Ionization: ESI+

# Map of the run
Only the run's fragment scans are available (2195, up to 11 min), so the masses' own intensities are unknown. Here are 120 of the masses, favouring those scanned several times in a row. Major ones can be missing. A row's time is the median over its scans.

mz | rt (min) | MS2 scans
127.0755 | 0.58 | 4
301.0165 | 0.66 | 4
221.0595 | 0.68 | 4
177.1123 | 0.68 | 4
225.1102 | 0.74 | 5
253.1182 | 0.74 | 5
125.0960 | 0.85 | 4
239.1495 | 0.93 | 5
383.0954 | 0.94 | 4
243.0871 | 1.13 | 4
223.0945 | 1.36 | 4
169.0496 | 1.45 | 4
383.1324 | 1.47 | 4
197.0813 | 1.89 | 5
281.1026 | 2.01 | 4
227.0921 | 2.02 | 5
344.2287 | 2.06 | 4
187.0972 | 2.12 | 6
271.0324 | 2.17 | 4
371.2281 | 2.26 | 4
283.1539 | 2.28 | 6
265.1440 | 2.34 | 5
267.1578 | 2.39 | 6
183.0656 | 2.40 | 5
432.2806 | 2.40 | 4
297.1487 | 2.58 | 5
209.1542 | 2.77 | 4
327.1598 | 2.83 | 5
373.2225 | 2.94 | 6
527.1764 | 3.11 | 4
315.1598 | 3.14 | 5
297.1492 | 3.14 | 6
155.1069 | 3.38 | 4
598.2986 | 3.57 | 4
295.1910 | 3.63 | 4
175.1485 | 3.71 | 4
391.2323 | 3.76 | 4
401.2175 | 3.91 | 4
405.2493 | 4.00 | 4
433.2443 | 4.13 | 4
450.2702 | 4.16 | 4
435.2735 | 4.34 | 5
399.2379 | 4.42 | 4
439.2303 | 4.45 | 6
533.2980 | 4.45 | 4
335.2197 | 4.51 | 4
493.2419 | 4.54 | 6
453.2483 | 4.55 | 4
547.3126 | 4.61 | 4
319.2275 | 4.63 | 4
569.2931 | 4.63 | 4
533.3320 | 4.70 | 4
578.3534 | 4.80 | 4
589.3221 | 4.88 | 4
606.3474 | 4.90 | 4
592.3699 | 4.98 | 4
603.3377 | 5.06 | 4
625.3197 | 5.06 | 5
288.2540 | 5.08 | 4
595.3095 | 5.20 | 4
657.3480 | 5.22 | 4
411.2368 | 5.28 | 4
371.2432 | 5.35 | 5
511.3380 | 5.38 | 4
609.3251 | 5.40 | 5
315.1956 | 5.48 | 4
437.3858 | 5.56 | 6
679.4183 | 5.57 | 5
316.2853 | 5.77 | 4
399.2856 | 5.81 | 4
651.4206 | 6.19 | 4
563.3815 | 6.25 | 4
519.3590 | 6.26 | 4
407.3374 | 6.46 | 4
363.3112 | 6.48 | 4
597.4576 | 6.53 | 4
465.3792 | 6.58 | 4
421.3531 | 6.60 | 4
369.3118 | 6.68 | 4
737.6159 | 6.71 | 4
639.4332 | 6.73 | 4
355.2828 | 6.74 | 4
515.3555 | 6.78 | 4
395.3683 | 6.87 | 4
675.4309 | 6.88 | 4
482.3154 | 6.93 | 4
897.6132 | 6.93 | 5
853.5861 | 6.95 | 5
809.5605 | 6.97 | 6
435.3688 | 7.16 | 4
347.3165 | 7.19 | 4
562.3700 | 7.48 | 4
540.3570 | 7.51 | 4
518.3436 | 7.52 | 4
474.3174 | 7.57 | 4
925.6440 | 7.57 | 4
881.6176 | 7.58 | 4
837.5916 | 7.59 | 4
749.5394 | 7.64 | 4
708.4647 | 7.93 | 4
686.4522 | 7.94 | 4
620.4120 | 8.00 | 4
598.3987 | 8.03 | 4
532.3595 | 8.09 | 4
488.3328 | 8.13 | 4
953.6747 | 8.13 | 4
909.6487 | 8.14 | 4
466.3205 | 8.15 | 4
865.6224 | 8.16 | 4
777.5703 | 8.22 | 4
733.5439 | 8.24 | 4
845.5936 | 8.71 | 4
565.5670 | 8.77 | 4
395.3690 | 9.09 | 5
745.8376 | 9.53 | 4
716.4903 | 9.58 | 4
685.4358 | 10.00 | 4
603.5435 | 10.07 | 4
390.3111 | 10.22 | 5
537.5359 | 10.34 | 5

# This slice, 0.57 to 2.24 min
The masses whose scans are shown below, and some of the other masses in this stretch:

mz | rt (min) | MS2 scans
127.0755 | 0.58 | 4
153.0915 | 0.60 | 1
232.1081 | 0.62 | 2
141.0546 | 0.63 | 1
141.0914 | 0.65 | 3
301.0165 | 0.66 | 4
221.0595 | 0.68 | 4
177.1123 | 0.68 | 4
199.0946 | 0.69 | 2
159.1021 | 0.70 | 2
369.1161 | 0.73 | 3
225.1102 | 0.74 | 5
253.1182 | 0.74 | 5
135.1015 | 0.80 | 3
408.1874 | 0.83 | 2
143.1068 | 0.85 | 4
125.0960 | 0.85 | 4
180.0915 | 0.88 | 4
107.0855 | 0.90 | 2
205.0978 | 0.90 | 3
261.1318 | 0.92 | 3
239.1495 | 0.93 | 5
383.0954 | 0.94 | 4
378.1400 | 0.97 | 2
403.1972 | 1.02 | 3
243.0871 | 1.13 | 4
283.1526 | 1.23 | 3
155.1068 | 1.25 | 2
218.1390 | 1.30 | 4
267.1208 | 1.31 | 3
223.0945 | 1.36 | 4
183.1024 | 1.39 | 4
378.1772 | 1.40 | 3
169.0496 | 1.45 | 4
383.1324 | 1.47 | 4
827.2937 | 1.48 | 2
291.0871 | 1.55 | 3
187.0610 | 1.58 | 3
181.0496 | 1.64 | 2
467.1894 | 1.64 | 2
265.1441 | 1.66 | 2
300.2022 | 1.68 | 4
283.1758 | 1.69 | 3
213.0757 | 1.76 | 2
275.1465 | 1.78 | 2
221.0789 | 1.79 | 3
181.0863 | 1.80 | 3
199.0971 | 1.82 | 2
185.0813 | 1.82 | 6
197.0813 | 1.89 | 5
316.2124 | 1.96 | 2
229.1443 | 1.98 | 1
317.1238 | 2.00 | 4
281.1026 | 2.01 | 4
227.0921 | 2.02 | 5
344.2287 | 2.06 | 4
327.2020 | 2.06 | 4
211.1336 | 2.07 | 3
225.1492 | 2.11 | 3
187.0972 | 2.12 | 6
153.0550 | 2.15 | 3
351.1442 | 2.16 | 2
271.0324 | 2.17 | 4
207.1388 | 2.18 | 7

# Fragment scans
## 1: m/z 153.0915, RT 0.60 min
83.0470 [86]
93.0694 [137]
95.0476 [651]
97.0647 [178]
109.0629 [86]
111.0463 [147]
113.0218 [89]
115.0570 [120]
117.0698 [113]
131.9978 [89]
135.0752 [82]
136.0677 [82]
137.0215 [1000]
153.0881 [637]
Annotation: Neutral losses: 2 H2O to 117.0698, C2H4O2 to 93.0694. By mass alone: 97.0647 C6H9O+, 93.0694 C7H9+. No confident formula. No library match.

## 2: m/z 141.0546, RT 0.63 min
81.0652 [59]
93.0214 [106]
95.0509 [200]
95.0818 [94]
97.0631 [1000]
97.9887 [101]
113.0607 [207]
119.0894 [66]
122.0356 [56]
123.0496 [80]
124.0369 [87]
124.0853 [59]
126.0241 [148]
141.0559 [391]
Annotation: C7H9O3+; most likely C7H8O3 as [M+H]+. No structure assigned.

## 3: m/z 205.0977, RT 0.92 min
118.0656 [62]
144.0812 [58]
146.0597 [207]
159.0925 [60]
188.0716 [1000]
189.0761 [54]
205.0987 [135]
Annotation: Level 2: Tryptophan | C11H12N2O2 | [M+H]+ | NC(Cc1c[nH]c2ccccc12)C(=O)O Alternative with the same formula: O=C(O)CNCc1c[nH]c2ccccc12.
Annotated peaks: 118.0656 C8H8N+ loss of C3H5NO2; 144.0812 C10H10N+ loss of CH3NO2; 146.0597 C9H8NO+ loss of C2H5NO; 159.0925 C10H11N2+ loss of CH2O2; 188.0716 C11H10NO2+ loss of NH3; 205.0987 precursor

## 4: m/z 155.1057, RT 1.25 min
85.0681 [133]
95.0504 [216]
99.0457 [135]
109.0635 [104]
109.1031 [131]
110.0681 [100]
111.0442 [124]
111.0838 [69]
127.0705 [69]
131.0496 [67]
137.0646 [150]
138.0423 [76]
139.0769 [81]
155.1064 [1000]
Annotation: Neutral losses: C2H6O to 109.0635. By mass alone: 111.0442 C6H7O2+. No confident formula. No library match.

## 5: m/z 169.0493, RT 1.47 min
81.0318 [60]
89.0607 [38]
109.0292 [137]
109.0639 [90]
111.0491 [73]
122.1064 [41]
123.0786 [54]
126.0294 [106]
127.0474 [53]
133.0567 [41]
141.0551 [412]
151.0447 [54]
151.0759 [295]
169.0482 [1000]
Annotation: Neutral losses: CO to 141.0551, C2H4O2 to 109.0292. By mass alone: 141.0551 C7H9O3+. No confident formula. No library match.

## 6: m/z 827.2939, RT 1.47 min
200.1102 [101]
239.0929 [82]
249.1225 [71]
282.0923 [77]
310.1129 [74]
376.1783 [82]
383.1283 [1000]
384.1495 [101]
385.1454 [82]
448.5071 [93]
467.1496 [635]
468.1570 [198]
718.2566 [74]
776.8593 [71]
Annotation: Best ion formula, uncertain: C39H43N10O9S+. (p = 0.59)

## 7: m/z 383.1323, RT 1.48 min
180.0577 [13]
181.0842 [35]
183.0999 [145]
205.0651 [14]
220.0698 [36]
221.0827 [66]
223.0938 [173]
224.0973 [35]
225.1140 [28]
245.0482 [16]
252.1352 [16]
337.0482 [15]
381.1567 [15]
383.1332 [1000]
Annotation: Best ion formula, uncertain: C16H24NaO9+. This scan alone may not settle the call. (p = 0.80).
Annotated peaks: 181.0842 C8H14NaO3+; 183.0999 C8H16NaO3+; 205.0651 C15H9O+; 223.0938 C10H16NaO4+ loss of C6H8O5; 383.1332 precursor
Ranked candidates for C16H24O9 [M+Na]+: Deoxyloganic acid (Not validated), CC1CCC2C(C(=O)O)=COC(OC3OC(CO)C(O)C(O)C3O)C12 (0.10); none of these (0.90)

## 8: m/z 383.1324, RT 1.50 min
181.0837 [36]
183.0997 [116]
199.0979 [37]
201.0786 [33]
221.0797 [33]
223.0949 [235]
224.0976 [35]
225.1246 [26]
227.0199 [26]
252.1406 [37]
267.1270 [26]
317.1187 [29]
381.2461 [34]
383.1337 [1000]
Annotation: Best ion formula, uncertain: C16H24NaO9+. This scan alone may not settle the call. (p = 0.76).
Annotated peaks: 181.0837 C8H14NaO3+; 183.0997 C8H16NaO3+; 223.0949 C10H16NaO4+ loss of C6H8O5; 225.1246 C14H18NaO+ loss of C2H6O8; 383.1337 precursor
Ranked candidates for C16H24O9 [M+Na]+: Deoxyloganic acid (Not validated), CC1CCC2C(C(=O)O)=COC(OC3OC(CO)C(O)C(O)C3O)C12 (0.10); none of these (0.90)

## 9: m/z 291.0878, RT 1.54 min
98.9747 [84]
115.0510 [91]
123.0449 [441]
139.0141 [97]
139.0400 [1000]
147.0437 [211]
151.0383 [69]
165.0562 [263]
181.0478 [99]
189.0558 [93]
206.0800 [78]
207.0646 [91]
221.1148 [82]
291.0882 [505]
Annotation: C15H15O6+; most likely C15H14O6 as [M+H]+. No structure assigned. This scan alone may not settle the call. (p = 0.82).
Annotated peaks: 123.0449 C7H7O2+ loss of C8H8O4; 139.0400 C7H7O3+ loss of C8H8O3; 147.0437 C9H7O2+ loss of C6H8O4; 151.0383 C8H7O3+ loss of C7H8O3; 189.0558 C11H9O3+ loss of C4H6O3; 207.0646 C11H11O4+ loss of C4H4O2; 291.0882 precursor
Ranked candidates for C15H14O6 [M+H]+: epicatechin, Oc1cc(O)c2c(c1)OC(c1ccc(O)c(O)c1)C(O)C2 (0.32); 3`,4,4`,5,7-Pentahydroxyflavan, Oc1cc(O)c2c(c1)OC(c1ccc(O)c(O)c1)CC2O (0.05); none of these (0.63)

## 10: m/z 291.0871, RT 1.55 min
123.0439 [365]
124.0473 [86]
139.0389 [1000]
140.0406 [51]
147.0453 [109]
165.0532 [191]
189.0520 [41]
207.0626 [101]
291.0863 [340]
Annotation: C15H15O6+; most likely C15H14O6 as [M+H]+. No structure assigned. This scan alone may not settle the call. (p = 0.81).
Annotated peaks: 123.0439 C7H7O2+ loss of C8H8O4; 139.0389 C7H7O3+ loss of C8H8O3; 291.0863 precursor
Ranked candidates for C15H14O6 [M+H]+: epicatechin, Oc1cc(O)c2c(c1)OC(c1ccc(O)c(O)c1)C(O)C2 (0.32); 2-(2,3-dihydroxyphenyl)-3,4-dihydro-2H-chromene-3,5,7-triol, Oc1cc(O)c2c(c1)OC(c1cccc(O)c1O)C(O)C2 (0.06); 3`,4,4`,5,7-Pentahydroxyflavan, Oc1cc(O)c2c(c1)OC(c1ccc(O)c(O)c1)CC2O (0.04); none of these (0.58)

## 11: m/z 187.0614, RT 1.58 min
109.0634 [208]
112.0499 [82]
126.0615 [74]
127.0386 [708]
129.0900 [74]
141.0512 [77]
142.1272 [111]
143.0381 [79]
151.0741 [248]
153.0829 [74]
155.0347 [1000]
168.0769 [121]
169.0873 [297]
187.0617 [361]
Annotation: Neutral losses: CH4O to 155.0347. By mass alone: 155.0347 C7H7O4+. No confident formula. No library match.

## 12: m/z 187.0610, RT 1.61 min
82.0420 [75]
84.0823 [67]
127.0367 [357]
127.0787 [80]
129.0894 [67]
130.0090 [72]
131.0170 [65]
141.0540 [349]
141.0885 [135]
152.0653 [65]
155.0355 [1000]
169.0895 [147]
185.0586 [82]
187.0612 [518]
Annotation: Best ion formula, uncertain: C8H11O5+. This scan alone may not settle the call. Some main peaks are unassigned, so the spectrum may be mixed.

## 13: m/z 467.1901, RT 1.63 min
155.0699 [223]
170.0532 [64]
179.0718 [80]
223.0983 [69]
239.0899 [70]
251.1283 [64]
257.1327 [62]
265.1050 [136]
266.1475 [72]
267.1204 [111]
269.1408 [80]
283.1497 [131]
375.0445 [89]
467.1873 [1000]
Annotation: Best ion formula, uncertain: C21H32NaO10+. Another ion of the same compound would help confirm this.

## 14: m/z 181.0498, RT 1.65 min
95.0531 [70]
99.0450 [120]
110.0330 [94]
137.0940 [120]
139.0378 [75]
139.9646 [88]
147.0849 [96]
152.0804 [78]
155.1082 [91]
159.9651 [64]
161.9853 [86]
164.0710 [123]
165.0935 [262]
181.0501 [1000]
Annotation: Best ion formula, uncertain: C9H9O4+.

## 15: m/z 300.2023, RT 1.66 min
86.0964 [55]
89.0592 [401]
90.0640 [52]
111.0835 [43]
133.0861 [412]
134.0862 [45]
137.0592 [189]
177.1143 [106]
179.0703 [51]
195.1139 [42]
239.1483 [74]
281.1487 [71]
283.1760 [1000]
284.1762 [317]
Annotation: Likely Hexaethylene glycol, OCCOCCOCCOCCOCCOCCO (C12H26O7, [M+NH4]+). (p = 0.90). Likely class: Organooxygen compounds.
Annotated peaks: 89.0592 C4H9O2+ from *CCOCCO; 133.0861 C6H13O3+ from *CCOCCOCCO; 137.0592 C8H9O2+; 239.1483 C10H23O6+ from *OCCOCCOCCOCCOCCO; 283.1760 C12H27O7+ loss of NH3
Ranked candidates for C12H26O7 [M+NH4]+: Hexaethylene glycol, OCCOCCOCCOCCOCCOCCO (0.90); none of these (0.10)

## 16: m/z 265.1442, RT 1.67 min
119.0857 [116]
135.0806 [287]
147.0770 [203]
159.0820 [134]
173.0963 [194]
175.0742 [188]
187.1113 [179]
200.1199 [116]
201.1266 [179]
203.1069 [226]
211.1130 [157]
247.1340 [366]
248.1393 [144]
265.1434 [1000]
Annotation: Composition C15H21O4+; not identified further.

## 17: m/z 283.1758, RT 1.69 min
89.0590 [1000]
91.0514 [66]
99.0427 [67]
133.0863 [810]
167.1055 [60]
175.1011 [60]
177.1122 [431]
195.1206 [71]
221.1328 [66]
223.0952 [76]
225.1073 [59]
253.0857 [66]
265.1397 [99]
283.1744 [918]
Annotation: Elutes with scan 15, and the two masses fit one molecule, C12H26O7, as [M+NH4]+ there and [M+H]+ here. [M+H]+ of C12H26O7; best candidate, uncertain: Hexaethylene glycol, OCCOCCOCCOCCOCCOCCO. (p = 0.58).
Annotated peaks: 89.0590 C4H9O2+ loss of C8H18O5; 133.0863 C6H13O3+ loss of C6H14O4; 177.1122 C8H17O4+ loss of C4H10O3; 283.1744 precursor
Ranked candidates for C12H26O7 [M+H]+: Hexaethylene glycol, OCCOCCOCCOCCOCCOCCO (0.58); none of these (0.42)

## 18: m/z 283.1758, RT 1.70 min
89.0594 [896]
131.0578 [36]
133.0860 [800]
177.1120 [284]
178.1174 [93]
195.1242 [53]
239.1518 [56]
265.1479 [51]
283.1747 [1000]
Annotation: Elutes with scan 15, and together they fit one molecule, C12H26O7, as [M+NH4]+ there and [M+H]+ here. [M+H]+ of C12H26O7; best candidate, uncertain: Hexaethylene glycol, OCCOCCOCCOCCOCCOCCO. This scan alone may not settle the call. (p = 0.57).
Annotated peaks: 89.0594 C4H9O2+ loss of C8H18O5; 133.0860 C6H13O3+ loss of C6H14O4; 177.1120 C8H17O4+ loss of C4H10O3; 283.1747 precursor
Ranked candidates for C12H26O7 [M+H]+: Hexaethylene glycol, OCCOCCOCCOCCOCCOCCO (0.57); none of these (0.43)

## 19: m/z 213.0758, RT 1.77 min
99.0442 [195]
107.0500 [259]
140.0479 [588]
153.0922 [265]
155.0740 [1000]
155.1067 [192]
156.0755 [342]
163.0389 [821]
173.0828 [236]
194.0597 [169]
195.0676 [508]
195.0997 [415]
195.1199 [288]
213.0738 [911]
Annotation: By mass alone: 173.0828 C9H9N4+, 99.0442 C5H7O2+. No confident formula. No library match.

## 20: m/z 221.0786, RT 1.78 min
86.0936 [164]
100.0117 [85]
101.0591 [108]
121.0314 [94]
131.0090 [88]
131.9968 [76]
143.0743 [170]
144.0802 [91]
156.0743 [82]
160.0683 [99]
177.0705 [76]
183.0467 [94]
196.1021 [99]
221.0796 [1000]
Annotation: Best ion formula, uncertain: C10H14NaO4+. This scan alone may not settle the call.

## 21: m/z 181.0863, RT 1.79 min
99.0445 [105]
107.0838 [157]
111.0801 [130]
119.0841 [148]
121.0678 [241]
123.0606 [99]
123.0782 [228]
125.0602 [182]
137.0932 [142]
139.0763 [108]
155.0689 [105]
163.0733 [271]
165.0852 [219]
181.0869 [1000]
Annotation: Composition C10H13O3+; not identified further.

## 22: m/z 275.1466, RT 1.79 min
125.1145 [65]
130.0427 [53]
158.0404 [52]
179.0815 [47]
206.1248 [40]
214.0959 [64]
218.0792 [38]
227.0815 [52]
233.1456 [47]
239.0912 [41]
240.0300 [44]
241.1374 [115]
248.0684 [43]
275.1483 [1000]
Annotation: No confident formula. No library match.

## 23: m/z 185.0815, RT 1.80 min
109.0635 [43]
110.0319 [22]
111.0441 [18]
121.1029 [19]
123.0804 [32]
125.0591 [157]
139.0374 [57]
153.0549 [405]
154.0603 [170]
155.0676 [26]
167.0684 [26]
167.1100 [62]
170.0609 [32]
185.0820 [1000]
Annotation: [M+H]+ of C9H12O4; probably 3,4,5-Trimethoxyphenol, COc1cc(O)cc(OC)c1OC or a near isomer. (p = 0.70). Likely class: Phenols. This scan alone may not settle the call.
Annotated peaks: 111.0441 C6H7O2+ loss of C3H6O2; 123.0804 C8H11O+ loss of CH2O3; 125.0591 C7H9O2+ loss of C2H4O2; 153.0549 C8H9O3+ loss of CH4O; 185.0820 precursor
Ranked candidates for C9H12O4 [M+H]+: 3,4,5-Trimethoxyphenol, COc1cc(O)cc(OC)c1OC (0.21); 2,4,5-trimethoxyphenol, COc1cc(OC)c(OC)cc1O (0.05); 2,3,5-trimethoxyphenol, COc1cc(O)c(OC)c(OC)c1 (0.04); none of these (0.70)

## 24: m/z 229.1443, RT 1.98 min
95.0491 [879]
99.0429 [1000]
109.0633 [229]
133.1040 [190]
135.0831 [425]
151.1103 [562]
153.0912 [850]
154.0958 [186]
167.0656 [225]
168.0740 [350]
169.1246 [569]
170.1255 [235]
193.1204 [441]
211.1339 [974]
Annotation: Composition C12H21O4+; not identified further. This scan alone may not settle the call.

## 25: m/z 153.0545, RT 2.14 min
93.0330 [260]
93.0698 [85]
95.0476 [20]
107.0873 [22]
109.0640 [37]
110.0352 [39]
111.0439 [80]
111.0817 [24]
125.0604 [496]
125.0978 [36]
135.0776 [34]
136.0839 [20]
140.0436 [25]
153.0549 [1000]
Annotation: C8H9O3+; most likely C8H8O3 as [M+H]+. No structure assigned. This scan alone may not settle the call. (p = 0.84).
Annotated peaks: 93.0330 C6H5O+ loss of C2H4O2; 109.0640 C7H9O+ loss of CO2; 111.0439 C6H7O2+ loss of C2H2O; 125.0604 C7H9O2+ loss of CO; 153.0549 precursor
Ranked candidates: Vanillin, COc1cc(C=O)ccc1O as [M+H]+ (0.09); 4-methoxy-3-methyl-5-methylidenecyclopent-3-ene-1,2-dione, C=C1C(=O)C(=O)C(C)=C1OC as [M+H]+ (0.03); Pyrenocine R, COc1cc(=O)oc(CO)c1C as [M+H-H2O]+ (0.03); none of these (0.85)

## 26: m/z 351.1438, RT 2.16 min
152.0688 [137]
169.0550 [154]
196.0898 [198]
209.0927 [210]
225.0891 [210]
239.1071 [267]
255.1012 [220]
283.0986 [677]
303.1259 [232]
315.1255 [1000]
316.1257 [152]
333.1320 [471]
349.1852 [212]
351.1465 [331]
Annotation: No confident formula. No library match.

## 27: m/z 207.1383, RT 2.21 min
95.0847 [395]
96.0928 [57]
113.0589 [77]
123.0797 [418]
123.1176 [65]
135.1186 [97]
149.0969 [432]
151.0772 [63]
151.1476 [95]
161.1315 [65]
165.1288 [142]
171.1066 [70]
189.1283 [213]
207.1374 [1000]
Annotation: Composition C13H19O2+; not identified further. This scan alone may not settle the call. (p = 0.98).
Annotated peaks: 95.0847 C7H11+ loss of C6H8O2; 113.0589 C6H9O2+ loss of C7H10; 123.0797 C8H11O+ loss of C5H8O; 123.1176 C9H15+ loss of C4H4O2; 149.0969 C10H13O+ loss of C3H6O; 151.1476 C11H19+ loss of C2O2; 189.1283 C13H17O+ loss of H2O; 207.1374 precursor
Ranked candidates for C13H18O2 [M+H]+: CC1=C2CCCCC(=O)C2(C)CCC1=O (0.13); 4-Oxo-b-ionone, CC(=O)C=CC1=C(C)C(=O)CCC1(C)C (0.05); CCC1=C2CCCC(=O)C2(C)CCC1=O (0.04); none of these (0.78)

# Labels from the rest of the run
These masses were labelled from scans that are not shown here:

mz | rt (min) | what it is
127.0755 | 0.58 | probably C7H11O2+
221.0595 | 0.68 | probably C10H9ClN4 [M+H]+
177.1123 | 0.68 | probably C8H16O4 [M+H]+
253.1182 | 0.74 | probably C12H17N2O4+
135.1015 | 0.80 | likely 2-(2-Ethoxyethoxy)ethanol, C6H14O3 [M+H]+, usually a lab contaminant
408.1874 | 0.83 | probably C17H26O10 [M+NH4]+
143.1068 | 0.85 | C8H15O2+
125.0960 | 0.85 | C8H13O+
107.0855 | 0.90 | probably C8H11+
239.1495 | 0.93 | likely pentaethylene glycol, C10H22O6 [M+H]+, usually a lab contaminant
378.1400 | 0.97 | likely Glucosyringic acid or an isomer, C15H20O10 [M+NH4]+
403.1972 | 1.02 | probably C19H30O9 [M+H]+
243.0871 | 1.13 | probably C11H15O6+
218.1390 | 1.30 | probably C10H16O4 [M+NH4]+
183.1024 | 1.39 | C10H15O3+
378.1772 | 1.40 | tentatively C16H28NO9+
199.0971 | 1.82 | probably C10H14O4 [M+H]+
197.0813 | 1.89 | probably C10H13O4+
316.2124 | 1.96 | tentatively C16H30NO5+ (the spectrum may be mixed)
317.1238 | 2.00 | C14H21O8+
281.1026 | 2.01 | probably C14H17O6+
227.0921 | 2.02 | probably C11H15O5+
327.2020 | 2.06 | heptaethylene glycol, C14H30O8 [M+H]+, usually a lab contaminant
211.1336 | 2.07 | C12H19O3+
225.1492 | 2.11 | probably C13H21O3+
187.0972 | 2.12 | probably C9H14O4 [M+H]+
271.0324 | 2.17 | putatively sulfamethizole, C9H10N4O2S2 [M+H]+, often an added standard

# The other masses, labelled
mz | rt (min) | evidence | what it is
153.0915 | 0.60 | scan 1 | no label
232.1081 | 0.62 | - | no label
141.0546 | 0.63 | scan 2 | probably C7H8O3 [M+H]+
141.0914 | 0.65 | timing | probably [M+H-2H2O]+ of the molecule that gives 177.1123 (C8H16O4)
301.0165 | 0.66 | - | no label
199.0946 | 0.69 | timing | probably [M+Na]+ of the molecule that gives 177.1123 (C8H16O4)
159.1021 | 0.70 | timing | probably [M+H-H2O]+ of the molecule that gives 177.1123 (C8H16O4)
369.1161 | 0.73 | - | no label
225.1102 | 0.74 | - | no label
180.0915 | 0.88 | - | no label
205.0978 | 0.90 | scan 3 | putatively Tryptophan or an isomer, C11H12N2O2 [M+H]+
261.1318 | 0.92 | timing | probably [M+Na]+ of the molecule that gives 239.1495 (likely pentaethylene glycol), usually a lab contaminant
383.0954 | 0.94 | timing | probably [M+Na]+ of the molecule that gives 378.1400 (likely Glucosyringic acid or an isomer)
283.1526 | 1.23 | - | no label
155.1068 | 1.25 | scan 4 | no label
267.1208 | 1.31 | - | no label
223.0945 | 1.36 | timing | probably [M+Na]+ of the molecule that gives 218.1390 (C10H16O4)
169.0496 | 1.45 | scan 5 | no label
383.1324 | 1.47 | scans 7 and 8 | tentatively C16H24NaO9+
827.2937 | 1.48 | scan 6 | tentatively C39H43N10O9S+
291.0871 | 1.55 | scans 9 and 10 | probably C15H14O6 [M+H]+
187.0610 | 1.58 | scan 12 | tentatively C8H11O5+ (the spectrum may be mixed)
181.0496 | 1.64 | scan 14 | tentatively C9H9O4+
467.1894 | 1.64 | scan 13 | tentatively C21H32NaO10+
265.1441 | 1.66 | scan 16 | probably C15H21O4+
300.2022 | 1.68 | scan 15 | likely Hexaethylene glycol, C12H26O7 [M+NH4]+, usually a lab contaminant
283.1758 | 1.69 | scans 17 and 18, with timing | probably [M+H]+ of the molecule that gives 300.2022 (likely Hexaethylene glycol), usually a lab contaminant
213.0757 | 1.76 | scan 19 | no label
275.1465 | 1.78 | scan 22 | no label
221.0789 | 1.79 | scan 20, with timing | probably [M+Na]+ of the molecule that gives 199.0971 (C10H14O4)
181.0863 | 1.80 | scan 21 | probably C10H13O3+
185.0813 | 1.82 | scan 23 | likely 3,4,5-Trimethoxyphenol or an isomer, C9H12O4 [M+H]+
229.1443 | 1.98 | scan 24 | probably C12H21O4+
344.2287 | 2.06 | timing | probably [M+NH4]+ of the molecule that gives 327.2020 (heptaethylene glycol), usually a lab contaminant
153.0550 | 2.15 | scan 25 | probably C8H8O3 [M+H]+
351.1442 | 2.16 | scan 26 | no label
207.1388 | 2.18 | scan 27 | probably C13H19O2+

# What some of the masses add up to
- At 0.68 min, 4 masses probably come from one molecule, C8H16O4: 177.1123 [M+H]+, 199.0946 [M+Na]+, 159.1021 [M+H-H2O]+ and 141.0914 [M+H-2H2O]+.
- At 0.93 min, 2 masses probably come from one molecule, likely pentaethylene glycol (C10H22O6), usually a lab contaminant: 239.1495 [M+H]+ and 261.1318 [M+Na]+.
- At 0.97 min, 2 masses probably come from one molecule, likely Glucosyringic acid or an isomer (C15H20O10): 378.1400 [M+NH4]+ and 383.0954 [M+Na]+.
- At 1.30 min, 2 masses probably come from one molecule, C10H16O4: 218.1390 [M+NH4]+ and 223.0945 [M+Na]+.
- At 1.68 min, 2 masses probably come from one molecule, likely Hexaethylene glycol (C12H26O7), usually a lab contaminant: 300.2022 [M+NH4]+ and 283.1758 [M+H]+.
- At 1.82 min, 2 masses probably come from one molecule, C10H14O4: 199.0971 [M+H]+ and 221.0789 [M+Na]+.
- At 2.06 min, 2 masses probably come from one molecule, heptaethylene glycol (C14H30O8), usually a lab contaminant: 327.2020 [M+H]+ and 344.2287 [M+NH4]+.